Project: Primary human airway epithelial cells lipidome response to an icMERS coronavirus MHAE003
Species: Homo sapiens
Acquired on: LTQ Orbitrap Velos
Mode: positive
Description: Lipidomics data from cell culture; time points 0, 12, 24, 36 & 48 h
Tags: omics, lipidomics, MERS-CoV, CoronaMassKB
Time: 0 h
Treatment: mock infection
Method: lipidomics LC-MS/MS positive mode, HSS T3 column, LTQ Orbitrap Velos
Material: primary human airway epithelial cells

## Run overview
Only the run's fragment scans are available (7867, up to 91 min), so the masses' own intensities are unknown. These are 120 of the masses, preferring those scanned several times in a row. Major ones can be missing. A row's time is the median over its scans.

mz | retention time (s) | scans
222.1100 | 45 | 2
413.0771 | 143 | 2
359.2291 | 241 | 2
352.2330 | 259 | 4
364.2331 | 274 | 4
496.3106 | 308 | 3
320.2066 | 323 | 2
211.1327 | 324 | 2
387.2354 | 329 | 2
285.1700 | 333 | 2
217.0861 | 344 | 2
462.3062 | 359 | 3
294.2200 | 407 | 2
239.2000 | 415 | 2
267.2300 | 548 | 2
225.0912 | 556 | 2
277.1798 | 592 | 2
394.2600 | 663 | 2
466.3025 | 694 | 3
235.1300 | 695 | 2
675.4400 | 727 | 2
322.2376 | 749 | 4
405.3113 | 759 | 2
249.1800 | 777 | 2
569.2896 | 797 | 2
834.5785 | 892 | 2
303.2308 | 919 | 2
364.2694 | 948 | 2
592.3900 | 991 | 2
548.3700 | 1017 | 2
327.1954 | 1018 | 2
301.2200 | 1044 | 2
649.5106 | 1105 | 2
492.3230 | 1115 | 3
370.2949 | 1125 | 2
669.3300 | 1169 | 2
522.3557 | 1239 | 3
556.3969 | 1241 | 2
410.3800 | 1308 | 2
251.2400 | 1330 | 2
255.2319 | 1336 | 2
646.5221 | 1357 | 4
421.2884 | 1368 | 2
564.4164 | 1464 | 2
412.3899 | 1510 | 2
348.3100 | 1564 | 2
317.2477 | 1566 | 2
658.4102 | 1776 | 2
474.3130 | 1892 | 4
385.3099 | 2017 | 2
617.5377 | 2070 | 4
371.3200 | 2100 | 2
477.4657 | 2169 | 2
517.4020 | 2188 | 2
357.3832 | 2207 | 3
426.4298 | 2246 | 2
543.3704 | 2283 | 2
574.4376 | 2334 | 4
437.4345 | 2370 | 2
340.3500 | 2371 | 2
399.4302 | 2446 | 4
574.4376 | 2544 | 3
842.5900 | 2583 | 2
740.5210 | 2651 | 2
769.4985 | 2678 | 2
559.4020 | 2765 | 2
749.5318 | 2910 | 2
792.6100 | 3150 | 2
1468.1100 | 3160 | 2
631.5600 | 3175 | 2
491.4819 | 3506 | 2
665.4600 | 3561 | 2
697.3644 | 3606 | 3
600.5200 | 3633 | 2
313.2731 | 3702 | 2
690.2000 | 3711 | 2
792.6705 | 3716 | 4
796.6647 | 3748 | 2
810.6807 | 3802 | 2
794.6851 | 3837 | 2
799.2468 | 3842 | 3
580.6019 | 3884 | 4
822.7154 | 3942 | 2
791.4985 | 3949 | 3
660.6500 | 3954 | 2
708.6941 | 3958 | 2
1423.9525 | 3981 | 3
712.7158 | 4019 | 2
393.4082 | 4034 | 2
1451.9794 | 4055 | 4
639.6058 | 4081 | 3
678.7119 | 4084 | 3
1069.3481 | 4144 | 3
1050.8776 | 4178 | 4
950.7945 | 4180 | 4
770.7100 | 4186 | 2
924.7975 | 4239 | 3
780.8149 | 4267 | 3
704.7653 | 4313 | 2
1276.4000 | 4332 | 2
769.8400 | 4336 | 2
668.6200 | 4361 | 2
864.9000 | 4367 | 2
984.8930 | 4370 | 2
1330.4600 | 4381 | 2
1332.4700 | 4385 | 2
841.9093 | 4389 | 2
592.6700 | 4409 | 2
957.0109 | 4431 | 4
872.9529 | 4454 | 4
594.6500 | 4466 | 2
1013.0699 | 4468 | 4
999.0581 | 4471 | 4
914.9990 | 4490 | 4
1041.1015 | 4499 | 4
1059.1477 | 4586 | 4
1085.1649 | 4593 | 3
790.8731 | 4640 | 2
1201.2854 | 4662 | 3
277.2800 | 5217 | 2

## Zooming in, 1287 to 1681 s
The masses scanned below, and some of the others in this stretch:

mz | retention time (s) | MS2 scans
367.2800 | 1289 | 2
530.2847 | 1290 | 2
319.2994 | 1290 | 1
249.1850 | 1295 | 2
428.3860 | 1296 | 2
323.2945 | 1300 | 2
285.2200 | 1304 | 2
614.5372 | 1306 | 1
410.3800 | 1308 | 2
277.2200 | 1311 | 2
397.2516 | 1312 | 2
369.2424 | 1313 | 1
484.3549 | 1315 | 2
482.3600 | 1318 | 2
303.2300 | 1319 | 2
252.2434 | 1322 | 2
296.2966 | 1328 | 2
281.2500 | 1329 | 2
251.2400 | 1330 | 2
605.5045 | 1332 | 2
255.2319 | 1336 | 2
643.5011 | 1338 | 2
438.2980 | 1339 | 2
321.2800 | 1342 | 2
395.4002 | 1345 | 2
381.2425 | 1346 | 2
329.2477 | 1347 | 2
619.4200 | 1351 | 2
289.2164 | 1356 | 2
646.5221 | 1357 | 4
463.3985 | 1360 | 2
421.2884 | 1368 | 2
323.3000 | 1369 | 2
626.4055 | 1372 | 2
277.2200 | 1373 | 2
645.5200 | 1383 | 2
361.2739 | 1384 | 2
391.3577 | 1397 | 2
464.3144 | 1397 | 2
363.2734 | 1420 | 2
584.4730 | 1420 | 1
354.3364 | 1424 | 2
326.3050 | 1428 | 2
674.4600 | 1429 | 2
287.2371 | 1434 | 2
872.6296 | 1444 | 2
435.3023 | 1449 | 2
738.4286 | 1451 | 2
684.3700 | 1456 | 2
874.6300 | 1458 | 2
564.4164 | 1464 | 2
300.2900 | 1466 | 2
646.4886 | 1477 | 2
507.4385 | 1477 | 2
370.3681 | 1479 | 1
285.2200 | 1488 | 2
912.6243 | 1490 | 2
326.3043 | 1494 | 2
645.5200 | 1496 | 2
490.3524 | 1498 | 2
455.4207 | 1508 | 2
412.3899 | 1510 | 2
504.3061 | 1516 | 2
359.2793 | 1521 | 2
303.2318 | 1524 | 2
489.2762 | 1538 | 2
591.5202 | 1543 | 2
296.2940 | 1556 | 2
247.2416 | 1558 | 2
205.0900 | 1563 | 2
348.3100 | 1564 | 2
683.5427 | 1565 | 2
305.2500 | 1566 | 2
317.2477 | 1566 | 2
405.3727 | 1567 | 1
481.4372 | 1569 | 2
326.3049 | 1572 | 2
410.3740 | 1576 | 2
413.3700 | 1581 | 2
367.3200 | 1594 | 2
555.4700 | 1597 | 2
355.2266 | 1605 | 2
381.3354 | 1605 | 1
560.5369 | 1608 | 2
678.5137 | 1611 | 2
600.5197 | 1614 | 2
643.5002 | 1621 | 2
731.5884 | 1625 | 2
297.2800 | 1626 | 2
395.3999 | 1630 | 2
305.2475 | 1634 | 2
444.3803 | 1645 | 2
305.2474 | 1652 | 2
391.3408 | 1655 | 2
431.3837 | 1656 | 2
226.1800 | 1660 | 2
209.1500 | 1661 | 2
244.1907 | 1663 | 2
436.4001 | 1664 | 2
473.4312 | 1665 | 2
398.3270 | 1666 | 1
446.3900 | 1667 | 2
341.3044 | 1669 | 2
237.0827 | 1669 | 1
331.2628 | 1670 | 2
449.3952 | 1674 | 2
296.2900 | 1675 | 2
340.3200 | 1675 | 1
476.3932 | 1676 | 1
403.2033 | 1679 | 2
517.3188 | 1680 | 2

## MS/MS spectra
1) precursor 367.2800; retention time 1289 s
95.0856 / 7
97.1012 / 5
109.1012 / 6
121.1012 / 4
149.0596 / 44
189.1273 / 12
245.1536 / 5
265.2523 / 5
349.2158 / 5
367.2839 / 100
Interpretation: Ion formula probably C22H39O4+.
Peaks:
  m/z 95.0856 C7H11+
  m/z 97.1012 C7H13+
  m/z 109.1012 C8H13+
  m/z 121.1012 C9H13+
  m/z 149.0596 C9H9O2+
  m/z 189.1273 C13H17O+
  m/z 265.2523 C18H33O+
  m/z 367.2839 C22H39O4+ (precursor)

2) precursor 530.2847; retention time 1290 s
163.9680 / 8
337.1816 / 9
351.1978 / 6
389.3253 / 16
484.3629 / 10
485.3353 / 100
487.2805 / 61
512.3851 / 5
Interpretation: The ion is C24H46NNaO8P+. A better scan would help confirm this. Much of the strong signal is not assigned to this ion.

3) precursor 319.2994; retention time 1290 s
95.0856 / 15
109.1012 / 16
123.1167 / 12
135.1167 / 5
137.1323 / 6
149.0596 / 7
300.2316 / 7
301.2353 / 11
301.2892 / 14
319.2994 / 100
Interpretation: The ion is C22H39O+.
Peaks:
  m/z 95.0856 C7H11+
  m/z 109.1012 C8H13+
  m/z 123.1167 C9H15+
  m/z 135.1167 C10H15+
  m/z 137.1323 C10H17+
  m/z 301.2892 C22H37+ (H2O lost)
  m/z 319.2994 C22H39O+ (precursor)

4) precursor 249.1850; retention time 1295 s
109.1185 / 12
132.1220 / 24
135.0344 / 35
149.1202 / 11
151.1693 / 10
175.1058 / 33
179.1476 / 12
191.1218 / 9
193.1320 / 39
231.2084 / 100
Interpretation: The ion is C16H25O2+. A better scan would help confirm this. Much of the strong signal is not assigned to this ion.

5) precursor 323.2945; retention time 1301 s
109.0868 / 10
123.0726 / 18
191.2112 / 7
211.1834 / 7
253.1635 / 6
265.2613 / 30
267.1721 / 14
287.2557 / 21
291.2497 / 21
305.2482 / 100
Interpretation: Ion formula probably C21H39O2+. A better scan would help confirm this. Much of the strong signal is not assigned to this ion.

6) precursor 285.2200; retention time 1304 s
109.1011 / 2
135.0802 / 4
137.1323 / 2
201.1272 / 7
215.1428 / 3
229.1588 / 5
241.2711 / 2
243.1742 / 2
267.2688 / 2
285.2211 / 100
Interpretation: The ion is C20H29O+.
Peaks:
  m/z 109.1011 C8H13+
  m/z 135.0802 C9H11O+
  m/z 137.1323 C10H17+
  m/z 201.1272 C14H17O+ (C6H12 lost)
  m/z 215.1428 C15H19O+ (C5H10 lost)
  m/z 229.1588 C16H21O+ (C4H8 lost)
  m/z 243.1742 C17H23O+ (C3H6 lost)
  m/z 285.2211 C20H29O+ (precursor)

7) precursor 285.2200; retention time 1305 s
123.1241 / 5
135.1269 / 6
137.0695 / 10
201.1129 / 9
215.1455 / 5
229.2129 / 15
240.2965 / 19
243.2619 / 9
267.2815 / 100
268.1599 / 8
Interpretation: The ion is C20H29O+. A better scan would help confirm this. Much of the strong signal is not assigned to this ion.

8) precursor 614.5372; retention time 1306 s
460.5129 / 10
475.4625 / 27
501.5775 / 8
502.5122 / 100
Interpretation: Reads as inorganic or metal-containing ion. A better scan would help confirm this.

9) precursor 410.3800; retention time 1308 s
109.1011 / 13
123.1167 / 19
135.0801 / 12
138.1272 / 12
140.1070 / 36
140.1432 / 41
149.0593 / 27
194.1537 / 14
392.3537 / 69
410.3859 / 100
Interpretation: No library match. Formula: undetermined. By mass alone: 140.1432 C9H18N+, 138.1272 C9H16N+, 123.1167 C9H15+, 109.1011 C8H13+.

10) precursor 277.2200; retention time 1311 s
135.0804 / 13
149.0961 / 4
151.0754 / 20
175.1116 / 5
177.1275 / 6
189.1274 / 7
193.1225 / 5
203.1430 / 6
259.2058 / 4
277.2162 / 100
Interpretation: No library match. Formula: undetermined.

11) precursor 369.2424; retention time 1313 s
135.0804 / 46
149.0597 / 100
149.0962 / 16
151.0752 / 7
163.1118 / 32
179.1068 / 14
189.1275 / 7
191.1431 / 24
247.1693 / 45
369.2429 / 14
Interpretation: The ion is C24H33O3+.
Peaks:
  m/z 135.0804 C9H11O+
  m/z 149.0597 C9H9O2+
  m/z 149.0962 C10H13O+
  m/z 151.0752 C9H11O2+
  m/z 163.1118 C11H15O+
  m/z 179.1068 C11H15O2+
  m/z 189.1275 C13H17O+
  m/z 191.1431 C13H19O+
  m/z 247.1693 C16H23O2+
  m/z 369.2429 C24H33O3+ (precursor)

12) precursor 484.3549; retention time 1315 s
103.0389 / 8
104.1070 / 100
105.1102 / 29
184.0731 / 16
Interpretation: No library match. Formula: undetermined. By mass alone: 104.1070 C5H14NO+, 103.0389 C4H7O3+. Possible markers: 104.1070 (choline).

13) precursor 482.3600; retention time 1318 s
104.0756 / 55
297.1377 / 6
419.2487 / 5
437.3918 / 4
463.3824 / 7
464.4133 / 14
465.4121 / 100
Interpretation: The ion is C24H53NO6P+. A better scan would help confirm this. Much of the strong signal is not assigned to this ion.

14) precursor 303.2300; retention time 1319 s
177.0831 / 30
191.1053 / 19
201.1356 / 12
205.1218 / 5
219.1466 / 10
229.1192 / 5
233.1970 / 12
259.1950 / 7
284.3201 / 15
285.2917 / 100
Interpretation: Ion formula probably C20H31O2+. A better scan would help confirm this. Much of the strong signal is not assigned to this ion.

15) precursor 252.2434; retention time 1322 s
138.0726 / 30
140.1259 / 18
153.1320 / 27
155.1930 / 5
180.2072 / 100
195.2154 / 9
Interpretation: The ion is C15H30N3+. A better scan would help confirm this. Much of the strong signal is not assigned to this ion.

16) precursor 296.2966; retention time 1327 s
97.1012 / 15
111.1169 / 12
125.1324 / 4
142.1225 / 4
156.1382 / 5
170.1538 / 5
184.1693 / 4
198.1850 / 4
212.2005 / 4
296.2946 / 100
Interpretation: Ion C19H38NO+, likely [M+H]+ of C19H37NO; structure open.
Peaks:
  m/z 97.1012 C7H13+
  m/z 111.1169 C8H15+
  m/z 125.1324 C9H17+
  m/z 142.1225 C8H16NO+
  m/z 156.1382 C9H18NO+
  m/z 170.1538 C10H20NO+
  m/z 184.1693 C11H22NO+
  m/z 198.1850 C12H24NO+ (C7H14 lost)
  m/z 212.2005 C13H26NO+ (C6H12 lost)
  m/z 296.2946 C19H38NO+ (precursor)

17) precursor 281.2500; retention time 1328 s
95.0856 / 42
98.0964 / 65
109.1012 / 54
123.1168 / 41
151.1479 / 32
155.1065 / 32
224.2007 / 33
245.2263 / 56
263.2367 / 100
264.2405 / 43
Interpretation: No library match. Formula: undetermined.

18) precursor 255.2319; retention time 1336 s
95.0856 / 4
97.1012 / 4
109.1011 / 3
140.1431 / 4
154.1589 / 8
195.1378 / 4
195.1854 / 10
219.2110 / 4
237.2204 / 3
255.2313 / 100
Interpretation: Ion C16H31O2+, likely [M+H]+ of C16H30O2; structure open.

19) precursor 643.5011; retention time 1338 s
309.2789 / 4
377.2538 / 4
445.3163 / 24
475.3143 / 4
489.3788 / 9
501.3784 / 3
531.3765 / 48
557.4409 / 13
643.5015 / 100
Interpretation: Reads as inorganic or metal-containing ion. A better scan would help confirm this.

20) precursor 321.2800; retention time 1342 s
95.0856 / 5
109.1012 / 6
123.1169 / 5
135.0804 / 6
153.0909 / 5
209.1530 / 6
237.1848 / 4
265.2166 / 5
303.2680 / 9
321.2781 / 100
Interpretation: Ion formula probably C21H37O2+.
Peaks:
  m/z 95.0856 C7H11+
  m/z 109.1012 C8H13+
  m/z 123.1169 C9H15+
  m/z 135.0804 C9H11O+
  m/z 153.0909 C9H13O2+
  m/z 209.1530 C13H21O2+
  m/z 237.1848 C15H25O2+ (C6H12 lost)
  m/z 265.2166 C17H29O2+ (C4H8 lost)
  m/z 303.2680 C21H35O+ (H2O lost)
  m/z 321.2781 C21H37O2+ (precursor)

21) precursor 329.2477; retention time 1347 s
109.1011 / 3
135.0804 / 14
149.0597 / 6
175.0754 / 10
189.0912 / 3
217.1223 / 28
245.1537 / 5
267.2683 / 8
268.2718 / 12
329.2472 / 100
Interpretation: Ion C22H33O2+, likely [M+H]+ of C22H32O2; structure open.
Peaks:
  m/z 109.1011 C8H13+
  m/z 135.0804 C9H11O+
  m/z 149.0597 C9H9O2+
  m/z 175.0754 C11H11O2+
  m/z 189.0912 C12H13O2+
  m/z 217.1223 C14H17O2+
  m/z 245.1537 C16H21O2+ (C6H12 lost)
  m/z 329.2472 C22H33O2+ (precursor)

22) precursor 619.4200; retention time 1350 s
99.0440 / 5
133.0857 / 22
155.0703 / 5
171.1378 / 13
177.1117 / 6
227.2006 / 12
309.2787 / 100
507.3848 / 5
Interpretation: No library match. Tentative formulas, best first: C36H59O8+, score 0.41.

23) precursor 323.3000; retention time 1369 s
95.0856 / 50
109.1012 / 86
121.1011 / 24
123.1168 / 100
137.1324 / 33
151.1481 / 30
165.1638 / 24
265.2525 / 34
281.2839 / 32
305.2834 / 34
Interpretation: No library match. Formula: undetermined. By mass alone: 123.1168 C9H15+, 121.1011 C9H13+, 109.1012 C8H13+, 95.0856 C7H11+.

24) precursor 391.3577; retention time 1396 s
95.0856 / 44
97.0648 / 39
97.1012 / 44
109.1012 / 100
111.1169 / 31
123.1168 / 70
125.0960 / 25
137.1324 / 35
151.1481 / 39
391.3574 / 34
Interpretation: Level 4: C26H47O2+.
Peaks:
  m/z 95.0856 C7H11+
  m/z 97.0648 C6H9O+
  m/z 97.1012 C7H13+
  m/z 109.1012 C8H13+
  m/z 111.1169 C8H15+
  m/z 123.1168 C9H15+
  m/z 125.0960 C8H13O+
  m/z 137.1324 C10H17+
  m/z 151.1481 C11H19+
  m/z 391.3574 C26H47O2+ (precursor)

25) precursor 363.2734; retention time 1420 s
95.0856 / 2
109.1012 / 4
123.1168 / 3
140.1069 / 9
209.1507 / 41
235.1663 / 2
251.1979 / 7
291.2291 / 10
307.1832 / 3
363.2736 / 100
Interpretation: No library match. Formula: undetermined. By mass alone: 123.1168 C9H15+, 109.1012 C8H13+, 95.0856 C7H11+.

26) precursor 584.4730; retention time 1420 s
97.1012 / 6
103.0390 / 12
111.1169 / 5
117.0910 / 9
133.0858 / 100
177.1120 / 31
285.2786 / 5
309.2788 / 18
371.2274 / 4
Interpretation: Ion C30H66NO9+, likely [M+NH4]+ of C30H62O9; structure open.
Peaks:
  m/z 97.1012 C7H13+
  m/z 103.0390 C4H7O3+
  m/z 111.1169 C8H15+
  m/z 117.0910 C6H13O2+
  m/z 133.0858 C6H13O3+
  m/z 177.1120 C8H17O4+
  m/z 285.2786 C18H37O2+
  m/z 309.2788 C20H37O2+
  m/z 371.2274 C16H35O9+
Chance of each structure for C30H62O9 [M+NH4]+:
  0.58 CCCCCCCCCCCCCCOCCOCCOCCOCCOCCOCCOCCOCCO
  0.42 something else

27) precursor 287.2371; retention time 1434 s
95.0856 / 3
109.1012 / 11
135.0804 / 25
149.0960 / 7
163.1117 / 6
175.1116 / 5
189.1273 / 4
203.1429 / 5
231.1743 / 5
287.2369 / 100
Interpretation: Ion C20H31O+, likely [M+H]+ of C20H30O; structure open.
Peaks:
  m/z 95.0856 C7H11+
  m/z 109.1012 C8H13+
  m/z 135.0804 C9H11O+
  m/z 149.0960 C10H13O+
  m/z 163.1117 C11H15O+
  m/z 175.1116 C12H15O+
  m/z 189.1273 C13H17O+ (C7H14 lost)
  m/z 203.1429 C14H19O+ (C6H12 lost)
  m/z 231.1743 C16H23O+ (C4H8 lost)
  m/z 287.2369 C20H31O+ (precursor)

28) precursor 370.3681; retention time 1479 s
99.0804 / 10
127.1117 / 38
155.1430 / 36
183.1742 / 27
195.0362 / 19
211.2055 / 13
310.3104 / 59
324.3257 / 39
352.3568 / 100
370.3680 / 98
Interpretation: Ion formula probably C23H48NO2+.
Peaks:
  m/z 99.0804 C6H11O+
  m/z 127.1117 C8H15O+
  m/z 155.1430 C10H19O+
  m/z 183.1742 C12H23O+
  m/z 211.2055 C14H27O+
  m/z 310.3104 C20H40NO+ (C3H8O lost)
  m/z 324.3257 C21H42NO+ (C2H6O lost)
  m/z 352.3568 C23H46NO+ (H2O lost)
  m/z 370.3680 C23H48NO2+ (precursor)

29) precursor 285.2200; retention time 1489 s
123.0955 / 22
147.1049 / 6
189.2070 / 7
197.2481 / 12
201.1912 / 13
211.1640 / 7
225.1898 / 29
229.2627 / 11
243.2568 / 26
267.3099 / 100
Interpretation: The ion is C20H29O+. A better scan would help confirm this. Much of the strong signal is not assigned to this ion.

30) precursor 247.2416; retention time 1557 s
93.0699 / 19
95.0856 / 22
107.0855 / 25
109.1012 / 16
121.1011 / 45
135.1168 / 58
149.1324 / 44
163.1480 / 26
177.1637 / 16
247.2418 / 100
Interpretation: The ion is C18H31+.
Peaks:
  m/z 93.0699 C7H9+
  m/z 95.0856 C7H11+
  m/z 107.0855 C8H11+
  m/z 109.1012 C8H13+
  m/z 121.1011 C9H13+
  m/z 135.1168 C10H15+
  m/z 149.1324 C11H17+ (C7H14 lost)
  m/z 163.1480 C12H19+ (C6H12 lost)
  m/z 177.1637 C13H21+ (C5H10 lost)
  m/z 247.2418 C18H31+ (precursor)

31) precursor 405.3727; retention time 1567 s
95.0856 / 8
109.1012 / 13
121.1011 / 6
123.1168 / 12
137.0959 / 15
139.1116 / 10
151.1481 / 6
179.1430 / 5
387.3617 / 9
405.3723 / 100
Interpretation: Ion formula probably C27H49O2+.
Peaks:
  m/z 95.0856 C7H11+
  m/z 109.1012 C8H13+
  m/z 121.1011 C9H13+
  m/z 123.1168 C9H15+
  m/z 137.0959 C9H13O+
  m/z 139.1116 C9H15O+
  m/z 151.1481 C11H19+
  m/z 179.1430 C12H19O+
  m/z 387.3617 C27H47O+ (H2O lost)
  m/z 405.3723 C27H49O2+ (precursor)

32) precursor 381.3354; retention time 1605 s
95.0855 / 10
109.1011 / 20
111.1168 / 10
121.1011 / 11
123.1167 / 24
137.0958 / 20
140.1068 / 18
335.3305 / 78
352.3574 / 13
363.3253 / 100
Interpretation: The ion is C24H45O3+.
Peaks:
  m/z 95.0855 C7H11+
  m/z 109.1011 C8H13+
  m/z 111.1168 C8H15+
  m/z 121.1011 C9H13+
  m/z 123.1167 C9H15+
  m/z 137.0958 C9H13O+
  m/z 335.3305 C23H43O+ (CH2O2 lost)
  m/z 363.3253 C24H43O2+ (H2O lost)

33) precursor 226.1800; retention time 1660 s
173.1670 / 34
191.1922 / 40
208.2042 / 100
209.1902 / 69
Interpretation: Ion formula probably C13H24NO2+. Another ion of the same compound would help confirm this. Much of the strong signal is not assigned to this ion.

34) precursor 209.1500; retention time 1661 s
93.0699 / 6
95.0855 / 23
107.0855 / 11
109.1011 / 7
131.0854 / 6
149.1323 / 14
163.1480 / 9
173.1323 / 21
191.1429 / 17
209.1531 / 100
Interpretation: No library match. Formula: undetermined.

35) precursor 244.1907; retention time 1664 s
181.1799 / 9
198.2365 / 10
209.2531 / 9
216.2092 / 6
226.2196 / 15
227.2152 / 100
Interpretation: The ion is C13H26NO3+. A better scan would help confirm this. Much of the strong signal is not assigned to this ion.

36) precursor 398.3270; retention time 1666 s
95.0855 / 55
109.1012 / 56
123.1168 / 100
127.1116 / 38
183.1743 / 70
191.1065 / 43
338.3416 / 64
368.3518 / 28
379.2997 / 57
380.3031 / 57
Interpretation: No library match. Tentative formulas, best first: C23H44NO4+, score 0.19. By mass alone: 123.1168 C9H15+, 109.1012 C8H13+, 95.0855 C7H11+.

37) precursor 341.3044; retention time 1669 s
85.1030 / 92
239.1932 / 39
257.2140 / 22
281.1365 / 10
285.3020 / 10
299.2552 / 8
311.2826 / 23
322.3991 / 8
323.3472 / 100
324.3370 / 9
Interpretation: Ion formula probably C21H41O3+. Much of the strong signal is not assigned to this ion.

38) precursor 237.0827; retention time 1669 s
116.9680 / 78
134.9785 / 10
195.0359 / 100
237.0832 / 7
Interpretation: Reads as inorganic or metal-containing ion.

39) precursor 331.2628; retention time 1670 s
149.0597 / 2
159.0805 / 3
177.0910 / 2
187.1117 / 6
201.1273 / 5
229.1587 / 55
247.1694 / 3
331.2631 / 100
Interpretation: The ion is C22H35O2+.
Peaks:
  m/z 149.0597 C9H9O2+
  m/z 159.0805 C11H11O+
  m/z 177.0910 C11H13O2+
  m/z 187.1117 C13H15O+
  m/z 201.1273 C14H17O+
  m/z 229.1587 C16H21O+
  m/z 247.1694 C16H23O2+ (C6H12 lost)
  m/z 331.2631 C22H35O2+ (precursor)

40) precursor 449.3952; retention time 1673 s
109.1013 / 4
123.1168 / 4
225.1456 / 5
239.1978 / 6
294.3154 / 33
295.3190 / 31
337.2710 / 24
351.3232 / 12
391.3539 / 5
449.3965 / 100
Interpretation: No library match. Formula: undetermined. By mass alone: 123.1168 C9H15+, 109.1013 C8H13+.

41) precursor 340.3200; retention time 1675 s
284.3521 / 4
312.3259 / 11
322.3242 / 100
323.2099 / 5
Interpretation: Ion formula probably C21H42NO2+. Much of the strong signal is not assigned to this ion.

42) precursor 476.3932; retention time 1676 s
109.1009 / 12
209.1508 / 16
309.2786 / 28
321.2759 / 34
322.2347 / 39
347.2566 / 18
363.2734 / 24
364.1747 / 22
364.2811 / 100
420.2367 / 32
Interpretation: Ion formula probably C26H54NO6+. A better scan would help confirm this.
Peaks:
  m/z 109.1009 C8H13+
  m/z 363.2734 C19H39O6+

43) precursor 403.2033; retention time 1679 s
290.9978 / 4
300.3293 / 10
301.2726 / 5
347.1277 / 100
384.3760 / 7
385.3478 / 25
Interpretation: Ion formula probably C23H32O4P+. A better scan would help confirm this. Much of the strong signal is not assigned to this ion.

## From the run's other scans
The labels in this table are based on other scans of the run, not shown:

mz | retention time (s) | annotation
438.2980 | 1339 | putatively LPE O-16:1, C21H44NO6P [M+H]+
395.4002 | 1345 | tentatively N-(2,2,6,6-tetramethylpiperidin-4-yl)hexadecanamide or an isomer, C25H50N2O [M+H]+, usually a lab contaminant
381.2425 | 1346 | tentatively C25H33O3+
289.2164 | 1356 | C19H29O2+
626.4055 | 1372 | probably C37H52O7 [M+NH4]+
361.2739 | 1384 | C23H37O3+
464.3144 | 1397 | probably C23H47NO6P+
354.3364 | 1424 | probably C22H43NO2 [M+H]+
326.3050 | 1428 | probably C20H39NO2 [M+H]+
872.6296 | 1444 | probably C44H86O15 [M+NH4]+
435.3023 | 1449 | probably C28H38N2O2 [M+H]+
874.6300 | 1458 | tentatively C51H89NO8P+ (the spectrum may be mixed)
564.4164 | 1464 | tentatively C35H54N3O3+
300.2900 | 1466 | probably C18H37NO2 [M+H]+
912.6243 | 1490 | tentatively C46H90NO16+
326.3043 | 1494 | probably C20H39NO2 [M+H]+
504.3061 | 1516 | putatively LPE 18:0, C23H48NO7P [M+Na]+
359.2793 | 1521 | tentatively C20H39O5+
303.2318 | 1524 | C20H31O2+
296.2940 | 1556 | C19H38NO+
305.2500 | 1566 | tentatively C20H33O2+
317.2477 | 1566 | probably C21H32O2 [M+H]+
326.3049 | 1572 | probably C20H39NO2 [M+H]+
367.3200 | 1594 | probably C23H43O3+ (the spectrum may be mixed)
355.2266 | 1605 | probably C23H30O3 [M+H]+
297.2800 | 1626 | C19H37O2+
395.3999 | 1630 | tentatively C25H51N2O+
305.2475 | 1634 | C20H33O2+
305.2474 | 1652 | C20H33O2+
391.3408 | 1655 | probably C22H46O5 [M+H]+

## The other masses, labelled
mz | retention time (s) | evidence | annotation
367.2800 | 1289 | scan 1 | tentatively C22H39O4+
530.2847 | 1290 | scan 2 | probably C24H46NNaO8P+ (the spectrum may be mixed)
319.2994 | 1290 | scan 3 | C22H39O+
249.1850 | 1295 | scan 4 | probably C16H25O2+ (the spectrum may be mixed)
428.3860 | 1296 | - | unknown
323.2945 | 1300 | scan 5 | tentatively C21H39O2+ (the spectrum may be mixed)
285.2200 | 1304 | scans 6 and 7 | C20H29O+
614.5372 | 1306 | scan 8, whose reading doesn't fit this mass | unknown
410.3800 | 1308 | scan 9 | unknown
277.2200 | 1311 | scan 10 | unknown
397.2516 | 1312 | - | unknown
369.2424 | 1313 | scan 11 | C24H33O3+
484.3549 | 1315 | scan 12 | unknown
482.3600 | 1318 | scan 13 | probably C24H53NO6P+ (the spectrum may be mixed)
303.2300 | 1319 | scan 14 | tentatively C20H31O2+ (the spectrum may be mixed)
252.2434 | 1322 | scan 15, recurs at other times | probably C15H30N3+ (the spectrum may be mixed) (perhaps background, or a peak's tail)
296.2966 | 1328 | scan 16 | probably C19H37NO [M+H]+
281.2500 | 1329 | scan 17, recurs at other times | unknown (perhaps background, or a peak's tail)
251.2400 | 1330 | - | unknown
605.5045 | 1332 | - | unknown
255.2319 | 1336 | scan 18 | probably C16H30O2 [M+H]+
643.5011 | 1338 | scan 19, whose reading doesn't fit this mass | unknown
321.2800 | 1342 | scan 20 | tentatively C21H37O2+
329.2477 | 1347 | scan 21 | probably C22H32O2 [M+H]+
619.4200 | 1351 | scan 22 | unknown
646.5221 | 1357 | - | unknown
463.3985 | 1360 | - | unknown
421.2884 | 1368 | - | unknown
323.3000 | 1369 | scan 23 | unknown
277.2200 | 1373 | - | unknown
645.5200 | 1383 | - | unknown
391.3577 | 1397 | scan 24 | C26H47O2+
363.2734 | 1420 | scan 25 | unknown
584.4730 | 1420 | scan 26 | probably C30H62O9 [M+NH4]+
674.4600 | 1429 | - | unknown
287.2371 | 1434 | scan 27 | probably C20H30O [M+H]+
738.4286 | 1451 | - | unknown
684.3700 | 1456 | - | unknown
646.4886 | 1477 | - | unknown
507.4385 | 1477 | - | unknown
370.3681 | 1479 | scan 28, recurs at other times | tentatively C23H48NO2+ (perhaps background, or a peak's tail)
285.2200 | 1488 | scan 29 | probably C20H29O+ (the spectrum may be mixed)
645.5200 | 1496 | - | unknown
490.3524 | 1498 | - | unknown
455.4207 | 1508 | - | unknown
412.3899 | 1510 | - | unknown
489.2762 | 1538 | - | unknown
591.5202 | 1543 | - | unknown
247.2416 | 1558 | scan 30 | C18H31+
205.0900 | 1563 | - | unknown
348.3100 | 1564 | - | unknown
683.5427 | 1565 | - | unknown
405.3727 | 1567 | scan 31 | tentatively C27H49O2+
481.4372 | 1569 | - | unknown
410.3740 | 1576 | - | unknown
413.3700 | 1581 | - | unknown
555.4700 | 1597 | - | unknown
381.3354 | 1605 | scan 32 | C24H45O3+
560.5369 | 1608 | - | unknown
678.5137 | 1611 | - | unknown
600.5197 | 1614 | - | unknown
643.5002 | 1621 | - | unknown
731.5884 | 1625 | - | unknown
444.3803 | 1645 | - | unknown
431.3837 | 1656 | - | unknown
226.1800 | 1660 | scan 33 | tentatively C13H24NO2+ (the spectrum may be mixed)
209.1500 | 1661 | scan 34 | unknown
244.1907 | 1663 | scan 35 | probably C13H26NO3+ (the spectrum may be mixed)
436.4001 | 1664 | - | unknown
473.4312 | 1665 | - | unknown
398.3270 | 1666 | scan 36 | unknown
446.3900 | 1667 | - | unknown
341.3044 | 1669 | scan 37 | tentatively C21H41O3+ (the spectrum may be mixed)
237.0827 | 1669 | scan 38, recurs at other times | probably an inorganic or metal-containing ion (perhaps background, or a peak's tail)
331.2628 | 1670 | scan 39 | C22H35O2+
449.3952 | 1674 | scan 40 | unknown
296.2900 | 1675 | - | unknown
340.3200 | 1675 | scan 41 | tentatively C21H42NO2+ (the spectrum may be mixed)
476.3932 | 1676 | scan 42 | tentatively C26H54NO6+
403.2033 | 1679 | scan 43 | tentatively C23H32O4P+ (the spectrum may be mixed)
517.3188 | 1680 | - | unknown